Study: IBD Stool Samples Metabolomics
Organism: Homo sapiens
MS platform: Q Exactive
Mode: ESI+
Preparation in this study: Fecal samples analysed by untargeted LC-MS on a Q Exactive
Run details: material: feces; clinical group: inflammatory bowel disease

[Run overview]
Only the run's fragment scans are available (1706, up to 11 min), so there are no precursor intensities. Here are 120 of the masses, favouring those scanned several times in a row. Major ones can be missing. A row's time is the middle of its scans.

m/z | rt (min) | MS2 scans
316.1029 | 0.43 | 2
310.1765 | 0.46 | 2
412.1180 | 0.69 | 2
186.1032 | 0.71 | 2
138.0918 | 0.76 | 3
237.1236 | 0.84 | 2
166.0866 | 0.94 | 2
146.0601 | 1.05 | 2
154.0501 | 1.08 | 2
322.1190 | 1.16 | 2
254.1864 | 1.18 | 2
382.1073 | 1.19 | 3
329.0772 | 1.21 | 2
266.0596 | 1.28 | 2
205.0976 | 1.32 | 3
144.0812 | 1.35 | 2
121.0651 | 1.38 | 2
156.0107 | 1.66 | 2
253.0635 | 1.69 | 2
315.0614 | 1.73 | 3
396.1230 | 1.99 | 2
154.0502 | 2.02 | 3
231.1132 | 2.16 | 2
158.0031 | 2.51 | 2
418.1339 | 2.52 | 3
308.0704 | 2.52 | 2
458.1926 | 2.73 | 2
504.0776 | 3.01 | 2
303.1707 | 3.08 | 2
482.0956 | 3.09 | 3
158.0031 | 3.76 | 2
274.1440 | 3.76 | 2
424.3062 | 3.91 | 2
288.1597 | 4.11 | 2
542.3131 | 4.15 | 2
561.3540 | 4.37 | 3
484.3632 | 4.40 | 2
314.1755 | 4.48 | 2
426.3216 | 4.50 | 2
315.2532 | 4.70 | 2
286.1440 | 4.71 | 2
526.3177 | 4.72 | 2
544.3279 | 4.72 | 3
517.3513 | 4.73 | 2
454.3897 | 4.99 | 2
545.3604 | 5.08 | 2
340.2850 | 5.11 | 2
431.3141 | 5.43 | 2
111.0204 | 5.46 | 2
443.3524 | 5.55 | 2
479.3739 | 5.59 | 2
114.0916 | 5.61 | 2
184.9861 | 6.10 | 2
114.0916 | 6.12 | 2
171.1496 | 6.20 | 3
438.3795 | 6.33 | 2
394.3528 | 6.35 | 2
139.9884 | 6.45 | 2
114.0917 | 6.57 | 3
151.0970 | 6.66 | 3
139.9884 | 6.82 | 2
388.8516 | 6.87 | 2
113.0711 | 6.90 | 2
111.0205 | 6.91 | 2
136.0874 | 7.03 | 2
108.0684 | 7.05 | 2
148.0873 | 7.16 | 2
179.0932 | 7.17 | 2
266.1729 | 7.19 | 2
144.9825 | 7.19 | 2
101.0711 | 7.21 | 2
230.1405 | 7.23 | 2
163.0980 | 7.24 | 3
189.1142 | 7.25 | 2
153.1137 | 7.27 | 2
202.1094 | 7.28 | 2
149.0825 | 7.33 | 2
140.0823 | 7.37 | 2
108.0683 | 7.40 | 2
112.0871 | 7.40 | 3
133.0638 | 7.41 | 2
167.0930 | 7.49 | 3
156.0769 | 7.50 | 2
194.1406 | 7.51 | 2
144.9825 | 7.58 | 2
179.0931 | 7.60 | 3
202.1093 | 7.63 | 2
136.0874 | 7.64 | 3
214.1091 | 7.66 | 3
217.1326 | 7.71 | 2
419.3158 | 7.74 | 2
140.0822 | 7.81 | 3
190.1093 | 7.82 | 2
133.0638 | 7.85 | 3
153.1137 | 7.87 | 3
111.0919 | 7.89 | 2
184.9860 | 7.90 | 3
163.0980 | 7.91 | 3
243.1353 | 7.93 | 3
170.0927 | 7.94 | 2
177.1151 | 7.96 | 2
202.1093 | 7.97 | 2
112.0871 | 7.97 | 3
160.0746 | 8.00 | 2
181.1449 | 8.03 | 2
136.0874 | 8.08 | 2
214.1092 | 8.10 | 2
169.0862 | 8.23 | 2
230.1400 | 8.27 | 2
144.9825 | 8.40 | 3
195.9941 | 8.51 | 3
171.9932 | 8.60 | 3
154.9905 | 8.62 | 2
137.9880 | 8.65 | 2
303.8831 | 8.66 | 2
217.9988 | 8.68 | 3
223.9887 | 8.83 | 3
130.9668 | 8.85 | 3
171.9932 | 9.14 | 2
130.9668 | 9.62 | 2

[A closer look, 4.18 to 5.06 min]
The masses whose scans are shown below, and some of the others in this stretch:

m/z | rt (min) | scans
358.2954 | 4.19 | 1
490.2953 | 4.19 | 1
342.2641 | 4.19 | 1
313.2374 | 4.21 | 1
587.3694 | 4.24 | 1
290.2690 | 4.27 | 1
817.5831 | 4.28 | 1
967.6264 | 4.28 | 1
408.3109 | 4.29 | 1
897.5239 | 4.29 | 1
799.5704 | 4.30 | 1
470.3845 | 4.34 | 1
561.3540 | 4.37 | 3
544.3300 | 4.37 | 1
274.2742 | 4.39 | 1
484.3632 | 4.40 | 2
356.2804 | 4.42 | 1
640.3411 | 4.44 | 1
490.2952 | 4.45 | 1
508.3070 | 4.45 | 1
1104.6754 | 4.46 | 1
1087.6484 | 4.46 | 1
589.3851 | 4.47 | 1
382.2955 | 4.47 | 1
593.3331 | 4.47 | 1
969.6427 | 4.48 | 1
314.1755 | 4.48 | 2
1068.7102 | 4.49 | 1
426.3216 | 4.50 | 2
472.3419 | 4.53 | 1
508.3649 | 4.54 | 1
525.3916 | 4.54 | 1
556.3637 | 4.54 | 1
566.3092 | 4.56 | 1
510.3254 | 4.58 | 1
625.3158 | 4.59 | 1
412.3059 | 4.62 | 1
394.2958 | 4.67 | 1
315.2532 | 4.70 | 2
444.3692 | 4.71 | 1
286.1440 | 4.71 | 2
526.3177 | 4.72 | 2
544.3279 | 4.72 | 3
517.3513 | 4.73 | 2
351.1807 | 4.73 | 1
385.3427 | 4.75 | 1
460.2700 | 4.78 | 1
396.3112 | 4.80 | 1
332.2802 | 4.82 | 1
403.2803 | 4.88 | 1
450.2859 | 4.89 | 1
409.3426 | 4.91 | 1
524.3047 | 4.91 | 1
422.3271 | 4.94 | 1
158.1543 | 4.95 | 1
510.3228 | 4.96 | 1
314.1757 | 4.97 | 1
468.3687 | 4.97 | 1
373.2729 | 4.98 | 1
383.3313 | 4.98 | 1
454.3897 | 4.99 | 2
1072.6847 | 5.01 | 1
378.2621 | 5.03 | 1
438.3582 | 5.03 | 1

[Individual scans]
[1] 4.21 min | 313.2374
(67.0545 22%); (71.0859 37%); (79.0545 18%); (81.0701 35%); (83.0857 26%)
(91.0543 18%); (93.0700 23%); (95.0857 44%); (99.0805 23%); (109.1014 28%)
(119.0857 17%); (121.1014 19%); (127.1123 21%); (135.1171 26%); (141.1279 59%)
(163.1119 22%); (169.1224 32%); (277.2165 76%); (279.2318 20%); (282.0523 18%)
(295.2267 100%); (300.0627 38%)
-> The ion is C18H33O4+.

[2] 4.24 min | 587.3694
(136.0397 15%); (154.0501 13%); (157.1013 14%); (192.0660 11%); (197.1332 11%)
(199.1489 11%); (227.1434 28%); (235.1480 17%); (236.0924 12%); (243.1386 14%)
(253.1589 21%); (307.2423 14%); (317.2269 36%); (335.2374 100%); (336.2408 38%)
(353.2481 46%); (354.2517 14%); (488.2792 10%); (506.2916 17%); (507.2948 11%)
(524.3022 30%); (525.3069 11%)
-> Tentative composition C33H51N2O7+.

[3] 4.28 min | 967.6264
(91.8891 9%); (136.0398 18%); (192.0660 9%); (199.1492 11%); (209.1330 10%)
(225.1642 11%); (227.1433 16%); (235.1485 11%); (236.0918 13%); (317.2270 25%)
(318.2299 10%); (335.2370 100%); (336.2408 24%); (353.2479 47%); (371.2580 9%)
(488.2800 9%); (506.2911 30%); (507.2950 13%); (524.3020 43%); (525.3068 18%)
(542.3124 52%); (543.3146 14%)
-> Formula: undetermined. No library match.

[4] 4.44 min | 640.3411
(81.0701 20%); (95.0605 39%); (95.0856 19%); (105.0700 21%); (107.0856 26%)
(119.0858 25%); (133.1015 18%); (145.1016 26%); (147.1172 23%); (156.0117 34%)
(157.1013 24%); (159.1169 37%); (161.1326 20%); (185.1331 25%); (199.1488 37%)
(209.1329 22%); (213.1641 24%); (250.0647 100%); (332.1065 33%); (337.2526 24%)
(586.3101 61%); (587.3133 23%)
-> Neutral losses: 3 H2O to 586.3101. Fragments with one fitting formula: 159.1169 C12H15+, 145.1016 C11H13+, 119.0858 C9H11+, 107.0856 C8H11+, 95.0605 C5H7N2+. Formula: undetermined. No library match.

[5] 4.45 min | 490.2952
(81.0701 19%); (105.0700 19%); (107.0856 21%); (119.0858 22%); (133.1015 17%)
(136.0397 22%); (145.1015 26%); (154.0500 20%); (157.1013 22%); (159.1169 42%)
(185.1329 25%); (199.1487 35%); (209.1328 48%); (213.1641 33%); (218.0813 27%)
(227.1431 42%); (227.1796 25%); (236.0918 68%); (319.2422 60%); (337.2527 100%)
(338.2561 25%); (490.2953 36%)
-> Tentative composition C31H40NO4+. Another ion of the same compound would help confirm this.

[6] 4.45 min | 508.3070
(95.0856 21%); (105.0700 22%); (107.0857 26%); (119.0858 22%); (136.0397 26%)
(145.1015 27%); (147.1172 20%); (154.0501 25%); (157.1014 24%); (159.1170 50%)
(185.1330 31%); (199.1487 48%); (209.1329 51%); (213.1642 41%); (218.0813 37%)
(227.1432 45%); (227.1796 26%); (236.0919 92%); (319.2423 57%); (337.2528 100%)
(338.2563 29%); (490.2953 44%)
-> The ion is C31H42NO5+. Likely class: Steroids and steroid derivatives.

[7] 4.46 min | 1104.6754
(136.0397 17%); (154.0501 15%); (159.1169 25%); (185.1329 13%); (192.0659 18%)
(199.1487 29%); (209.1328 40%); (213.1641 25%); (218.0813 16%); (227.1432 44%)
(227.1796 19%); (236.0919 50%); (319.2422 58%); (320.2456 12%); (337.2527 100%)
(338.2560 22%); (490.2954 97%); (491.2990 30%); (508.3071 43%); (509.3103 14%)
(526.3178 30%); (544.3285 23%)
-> The ion is C62H94N3O14+. Another ion of the same compound would help confirm this.

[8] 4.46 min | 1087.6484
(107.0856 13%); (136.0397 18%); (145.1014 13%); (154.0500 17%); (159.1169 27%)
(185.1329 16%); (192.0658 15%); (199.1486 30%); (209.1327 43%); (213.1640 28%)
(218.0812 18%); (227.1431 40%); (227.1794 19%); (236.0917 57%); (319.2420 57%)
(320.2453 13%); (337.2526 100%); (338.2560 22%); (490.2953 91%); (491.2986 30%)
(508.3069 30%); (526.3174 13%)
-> The ion is C62H91N2O14+. Likely class: Steroids and steroid derivatives.
Structure candidates for C31H45NO7 [2M+H]+, most likely first: CC(CCC(=O)Nc1ccc(O)c(C(=O)O)c1)C1CCC2C3C(O)CC4CC(O)CCC4(C)C3CC(O)C12C (in silico) (0.14) | other (0.86)

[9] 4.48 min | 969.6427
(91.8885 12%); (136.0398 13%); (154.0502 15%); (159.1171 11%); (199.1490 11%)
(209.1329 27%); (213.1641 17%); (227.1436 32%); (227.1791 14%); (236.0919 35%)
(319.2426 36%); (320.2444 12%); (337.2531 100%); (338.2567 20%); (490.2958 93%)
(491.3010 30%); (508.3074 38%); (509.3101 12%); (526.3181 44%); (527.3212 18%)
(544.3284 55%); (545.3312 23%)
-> Fragments with one fitting formula: 159.1171 C12H15+, 154.0502 C7H8NO3+. Formula: undetermined. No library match.

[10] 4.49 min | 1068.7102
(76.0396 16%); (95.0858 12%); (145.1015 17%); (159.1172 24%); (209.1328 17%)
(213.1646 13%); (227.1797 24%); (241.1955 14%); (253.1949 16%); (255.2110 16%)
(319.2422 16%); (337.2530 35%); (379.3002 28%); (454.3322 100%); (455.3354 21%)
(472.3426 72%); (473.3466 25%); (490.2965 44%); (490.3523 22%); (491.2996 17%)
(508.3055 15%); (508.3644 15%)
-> Fragments with one fitting formula: 159.1172 C12H15+, 145.1015 C11H13+, 95.0858 C7H11+, 76.0396 C2H6NO2+. Formula: undetermined. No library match.

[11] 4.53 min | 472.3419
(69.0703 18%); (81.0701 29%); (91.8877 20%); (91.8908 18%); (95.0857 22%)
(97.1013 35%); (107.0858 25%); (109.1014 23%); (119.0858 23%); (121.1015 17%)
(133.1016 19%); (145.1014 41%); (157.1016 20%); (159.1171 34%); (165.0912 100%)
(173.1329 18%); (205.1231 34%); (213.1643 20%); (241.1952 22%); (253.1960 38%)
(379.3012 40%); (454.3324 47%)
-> The ion is C29H46NO4+.

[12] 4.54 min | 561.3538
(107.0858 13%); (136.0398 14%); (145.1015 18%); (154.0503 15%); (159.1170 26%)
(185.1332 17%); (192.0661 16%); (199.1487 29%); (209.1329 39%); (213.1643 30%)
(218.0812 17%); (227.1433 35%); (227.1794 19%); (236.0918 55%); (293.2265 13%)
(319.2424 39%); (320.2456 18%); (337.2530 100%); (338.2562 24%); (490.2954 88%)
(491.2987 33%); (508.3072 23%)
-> C31H49N2O7+; most likely C31H45NO7 as [M+NH4]+. No structure assigned. Likely class: Steroids and steroid derivatives.
Structure candidates for C31H45NO7 [M+NH4]+, most likely first: CC(CCC(=O)Nc1ccc(O)c(C(=O)O)c1)C1CCC2C3C(O)CC4CC(O)CCC4(C)C3CC(O)C12C (in silico) (0.15) | other (0.85)

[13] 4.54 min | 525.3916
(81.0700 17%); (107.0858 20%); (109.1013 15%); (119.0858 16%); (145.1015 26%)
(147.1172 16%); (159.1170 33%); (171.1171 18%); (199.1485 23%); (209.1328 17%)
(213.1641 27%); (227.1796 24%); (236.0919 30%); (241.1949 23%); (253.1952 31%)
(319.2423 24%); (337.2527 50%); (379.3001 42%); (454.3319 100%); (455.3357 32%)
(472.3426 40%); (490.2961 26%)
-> C29H53N2O6+; most likely C29H49NO6 as [M+NH4]+. No structure assigned. Likely class: Steroids and steroid derivatives.

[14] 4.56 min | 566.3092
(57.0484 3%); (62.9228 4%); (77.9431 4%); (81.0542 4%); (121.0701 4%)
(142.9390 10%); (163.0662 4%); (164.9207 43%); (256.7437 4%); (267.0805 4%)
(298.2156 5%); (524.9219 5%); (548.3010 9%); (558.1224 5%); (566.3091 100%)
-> The ion is C31H45NNaO7+. Another ion of the same compound would help confirm this.

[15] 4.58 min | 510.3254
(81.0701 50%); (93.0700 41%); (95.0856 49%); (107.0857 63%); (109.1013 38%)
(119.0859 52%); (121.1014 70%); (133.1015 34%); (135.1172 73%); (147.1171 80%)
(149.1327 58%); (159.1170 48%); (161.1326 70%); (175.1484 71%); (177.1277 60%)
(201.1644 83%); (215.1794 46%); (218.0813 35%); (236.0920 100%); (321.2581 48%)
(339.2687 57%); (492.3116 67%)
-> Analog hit: Taurochenodeoxycholic acid | CC(CCC(=O)NCCS(=O)(=O)O)C1CCC2C3C(O)CC4CC(O)CCC4(C)C3CCC12C | [M+H-H2O]+ | delta +28.0313 | +C2H4. Ion formula C28H48NO5S+. The scaffold is a hypothesis.

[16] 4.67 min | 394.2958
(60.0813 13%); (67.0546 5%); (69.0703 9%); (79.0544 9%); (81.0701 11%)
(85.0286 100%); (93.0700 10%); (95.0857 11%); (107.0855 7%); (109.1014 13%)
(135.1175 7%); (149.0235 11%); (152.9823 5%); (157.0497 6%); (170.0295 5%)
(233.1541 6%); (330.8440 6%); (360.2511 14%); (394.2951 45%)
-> The ion is C23H40NO4+. Likely class: Fatty Acyls.

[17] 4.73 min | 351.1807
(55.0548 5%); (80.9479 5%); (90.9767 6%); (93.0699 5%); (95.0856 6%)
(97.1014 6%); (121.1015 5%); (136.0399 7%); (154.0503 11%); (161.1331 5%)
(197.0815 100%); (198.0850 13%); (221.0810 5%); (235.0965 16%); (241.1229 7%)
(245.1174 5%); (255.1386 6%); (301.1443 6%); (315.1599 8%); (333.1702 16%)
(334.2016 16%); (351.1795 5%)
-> C19H27O6+; most likely C19H26O6 as [M+H]+. No structure assigned.

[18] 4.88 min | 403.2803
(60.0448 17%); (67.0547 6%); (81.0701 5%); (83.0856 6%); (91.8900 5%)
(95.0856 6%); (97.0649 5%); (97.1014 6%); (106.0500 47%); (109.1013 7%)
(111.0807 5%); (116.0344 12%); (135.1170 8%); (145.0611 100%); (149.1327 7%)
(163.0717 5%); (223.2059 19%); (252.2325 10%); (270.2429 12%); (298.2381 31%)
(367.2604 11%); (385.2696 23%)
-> C20H39N2O6+; most likely C20H38N2O6 as [M+H]+. No structure assigned. Likely class: Carboxylic acids and derivatives.
Structure candidates for C20H38N2O6 [M+H]+, most likely first: CC(C)CCCCCCCCCC(O)CC(=O)NCC(=O)NC(CO)C(=O)O (in silico) (0.12) | CCCCCCCCCCCCC(O)CC(=O)NCC(=O)NC(CO)C(=O)O (in silico) (0.06) | other (0.82)

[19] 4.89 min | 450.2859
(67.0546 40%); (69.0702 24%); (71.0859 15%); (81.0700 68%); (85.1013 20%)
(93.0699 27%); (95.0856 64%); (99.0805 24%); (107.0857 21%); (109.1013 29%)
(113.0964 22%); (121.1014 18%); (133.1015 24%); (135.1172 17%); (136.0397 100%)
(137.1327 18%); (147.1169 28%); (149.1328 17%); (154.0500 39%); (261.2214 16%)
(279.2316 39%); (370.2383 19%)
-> The ion is C25H40NO6+.

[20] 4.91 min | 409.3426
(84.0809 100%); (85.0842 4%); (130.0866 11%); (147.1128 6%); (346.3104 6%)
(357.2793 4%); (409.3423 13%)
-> C24H45N2O3+; most likely C24H44N2O3 as [M+H]+. No structure assigned. Likely class: Carboxylic acids and derivatives.

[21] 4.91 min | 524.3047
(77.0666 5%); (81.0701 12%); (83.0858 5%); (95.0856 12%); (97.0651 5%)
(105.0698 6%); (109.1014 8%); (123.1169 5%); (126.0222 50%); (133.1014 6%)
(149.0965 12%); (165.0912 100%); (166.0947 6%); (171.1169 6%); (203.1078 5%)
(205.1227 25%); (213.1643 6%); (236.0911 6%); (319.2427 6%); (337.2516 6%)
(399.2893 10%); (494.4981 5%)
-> The ion is C28H46NO6S+.

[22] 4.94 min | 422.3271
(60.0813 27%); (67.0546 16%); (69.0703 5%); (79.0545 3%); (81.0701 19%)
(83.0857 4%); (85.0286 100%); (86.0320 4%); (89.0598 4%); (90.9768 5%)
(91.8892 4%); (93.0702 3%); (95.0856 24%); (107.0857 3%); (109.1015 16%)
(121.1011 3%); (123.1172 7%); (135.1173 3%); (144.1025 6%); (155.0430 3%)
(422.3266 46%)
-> Level 3: CAR 18:3 | C25H43NO4 | [M+H]+.

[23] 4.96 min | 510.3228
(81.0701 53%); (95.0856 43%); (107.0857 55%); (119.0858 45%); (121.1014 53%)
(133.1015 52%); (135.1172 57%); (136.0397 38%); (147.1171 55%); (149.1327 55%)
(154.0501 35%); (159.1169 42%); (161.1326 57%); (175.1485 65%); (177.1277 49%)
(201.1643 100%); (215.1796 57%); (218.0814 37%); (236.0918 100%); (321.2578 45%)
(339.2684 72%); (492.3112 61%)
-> Tentative composition C31H44NO5+.

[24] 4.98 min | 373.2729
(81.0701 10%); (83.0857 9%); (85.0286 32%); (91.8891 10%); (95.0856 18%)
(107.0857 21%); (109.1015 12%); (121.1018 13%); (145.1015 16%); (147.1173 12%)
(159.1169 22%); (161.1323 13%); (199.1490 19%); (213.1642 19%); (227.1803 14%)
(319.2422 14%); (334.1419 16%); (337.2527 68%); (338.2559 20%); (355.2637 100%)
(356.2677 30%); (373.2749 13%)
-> Neutral losses: H2O to 355.2637, 2 H2O to 337.2527, 3 H2O to 319.2422. The ion is C24H37O3+. Likely class: Steroids and steroid derivatives. A better scan would help confirm this.

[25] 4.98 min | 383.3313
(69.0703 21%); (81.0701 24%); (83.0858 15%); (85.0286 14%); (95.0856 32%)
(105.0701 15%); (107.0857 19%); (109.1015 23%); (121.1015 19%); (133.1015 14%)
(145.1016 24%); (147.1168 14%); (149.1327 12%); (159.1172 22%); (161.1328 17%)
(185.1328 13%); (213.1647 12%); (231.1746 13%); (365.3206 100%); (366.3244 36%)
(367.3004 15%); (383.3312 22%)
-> The ion is C27H43O+. Likely class: Steroids and steroid derivatives.

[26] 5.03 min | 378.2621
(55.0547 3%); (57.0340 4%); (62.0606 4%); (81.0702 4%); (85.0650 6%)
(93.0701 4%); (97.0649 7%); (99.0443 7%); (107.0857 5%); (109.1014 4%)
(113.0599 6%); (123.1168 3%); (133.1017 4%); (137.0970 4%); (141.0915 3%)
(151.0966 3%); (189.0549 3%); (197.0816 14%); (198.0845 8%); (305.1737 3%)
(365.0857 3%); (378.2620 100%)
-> Fragments with one fitting formula: 113.0599 C6H9O2+, 107.0857 C8H11+, 99.0443 C5H7O2+, 97.0649 C6H9O+, 85.0650 C5H9O+. Formula: undetermined. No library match.

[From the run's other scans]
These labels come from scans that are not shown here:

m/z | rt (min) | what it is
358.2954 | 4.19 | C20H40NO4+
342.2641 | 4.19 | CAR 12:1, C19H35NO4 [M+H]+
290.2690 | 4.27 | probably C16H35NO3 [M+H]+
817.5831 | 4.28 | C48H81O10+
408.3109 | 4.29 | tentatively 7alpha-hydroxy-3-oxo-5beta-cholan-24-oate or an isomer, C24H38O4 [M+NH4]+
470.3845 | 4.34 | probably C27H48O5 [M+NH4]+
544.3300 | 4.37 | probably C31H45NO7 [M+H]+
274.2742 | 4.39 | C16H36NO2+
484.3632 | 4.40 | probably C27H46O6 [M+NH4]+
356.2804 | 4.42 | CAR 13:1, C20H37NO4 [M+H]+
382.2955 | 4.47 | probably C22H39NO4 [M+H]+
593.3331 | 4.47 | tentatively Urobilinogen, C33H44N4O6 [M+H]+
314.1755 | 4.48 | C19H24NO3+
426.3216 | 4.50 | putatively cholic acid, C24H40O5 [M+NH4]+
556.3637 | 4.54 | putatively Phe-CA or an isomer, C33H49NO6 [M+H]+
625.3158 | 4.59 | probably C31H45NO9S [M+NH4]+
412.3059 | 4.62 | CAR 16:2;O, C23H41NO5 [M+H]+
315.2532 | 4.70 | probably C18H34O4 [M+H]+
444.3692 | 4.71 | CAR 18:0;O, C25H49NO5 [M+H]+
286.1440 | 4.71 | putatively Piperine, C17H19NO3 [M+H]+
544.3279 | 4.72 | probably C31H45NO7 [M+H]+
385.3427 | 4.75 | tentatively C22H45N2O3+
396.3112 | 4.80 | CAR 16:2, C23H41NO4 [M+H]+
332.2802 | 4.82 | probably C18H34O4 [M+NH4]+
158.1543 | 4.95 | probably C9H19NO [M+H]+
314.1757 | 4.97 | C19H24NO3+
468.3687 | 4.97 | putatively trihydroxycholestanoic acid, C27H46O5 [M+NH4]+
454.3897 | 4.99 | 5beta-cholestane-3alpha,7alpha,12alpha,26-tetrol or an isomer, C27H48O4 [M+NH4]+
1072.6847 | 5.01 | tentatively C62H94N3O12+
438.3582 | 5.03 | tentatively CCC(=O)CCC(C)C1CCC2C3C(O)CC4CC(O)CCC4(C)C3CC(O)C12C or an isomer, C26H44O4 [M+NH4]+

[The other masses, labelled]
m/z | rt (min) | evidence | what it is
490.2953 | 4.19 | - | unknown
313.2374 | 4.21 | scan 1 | C18H33O4+
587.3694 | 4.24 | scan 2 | tentatively C33H51N2O7+
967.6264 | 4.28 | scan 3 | unknown
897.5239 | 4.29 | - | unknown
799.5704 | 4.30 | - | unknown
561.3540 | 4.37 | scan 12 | probably C31H45NO7 [M+NH4]+
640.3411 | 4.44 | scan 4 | unknown
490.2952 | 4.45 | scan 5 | tentatively C31H40NO4+
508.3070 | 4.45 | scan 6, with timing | probably [M+H-2H2O]+ of the molecule that gives 544.3300 (C31H45NO7)
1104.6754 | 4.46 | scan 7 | probably C62H94N3O14+
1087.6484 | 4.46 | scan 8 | C62H91N2O14+
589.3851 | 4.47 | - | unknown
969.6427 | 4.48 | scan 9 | unknown
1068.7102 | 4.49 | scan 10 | unknown
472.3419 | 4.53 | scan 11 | C29H46NO4+
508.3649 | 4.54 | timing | probably [M+H]+ of the molecule that gives 525.3916 (C29H49NO6)
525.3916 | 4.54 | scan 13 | probably C29H49NO6 [M+NH4]+
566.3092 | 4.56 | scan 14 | probably C31H45NNaO7+
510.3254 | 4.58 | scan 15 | C28H48NO5S+
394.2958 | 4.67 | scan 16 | C23H40NO4+
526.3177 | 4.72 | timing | probably [M+H-H2O]+ of the molecule that gives 544.3279 (C31H45NO7)
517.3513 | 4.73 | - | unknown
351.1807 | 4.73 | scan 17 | probably C19H26O6 [M+H]+
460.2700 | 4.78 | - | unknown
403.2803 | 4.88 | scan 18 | probably C20H38N2O6 [M+H]+
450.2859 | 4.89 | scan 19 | C25H40NO6+
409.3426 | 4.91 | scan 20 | probably C24H44N2O3 [M+H]+
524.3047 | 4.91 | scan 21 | C28H46NO6S+
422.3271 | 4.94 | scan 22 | CAR 18:3, C25H43NO4 [M+H]+
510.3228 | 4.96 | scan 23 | tentatively C31H44NO5+
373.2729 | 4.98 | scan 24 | probably C24H37O3+
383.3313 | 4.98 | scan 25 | C27H43O+
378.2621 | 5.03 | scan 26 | unknown

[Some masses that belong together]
- At 4.37 min, 2 masses probably come from one molecule, C31H45NO7: 544.3300 [M+H]+ and 508.3070 [M+H-2H2O]+.
- At 4.54 min, 2 masses probably come from one molecule, C29H49NO6: 525.3916 [M+NH4]+ and 508.3649 [M+H]+.
- At 4.72 min, 2 masses probably come from one molecule, C31H45NO7: 544.3279 [M+H]+ and 526.3177 [M+H-H2O]+.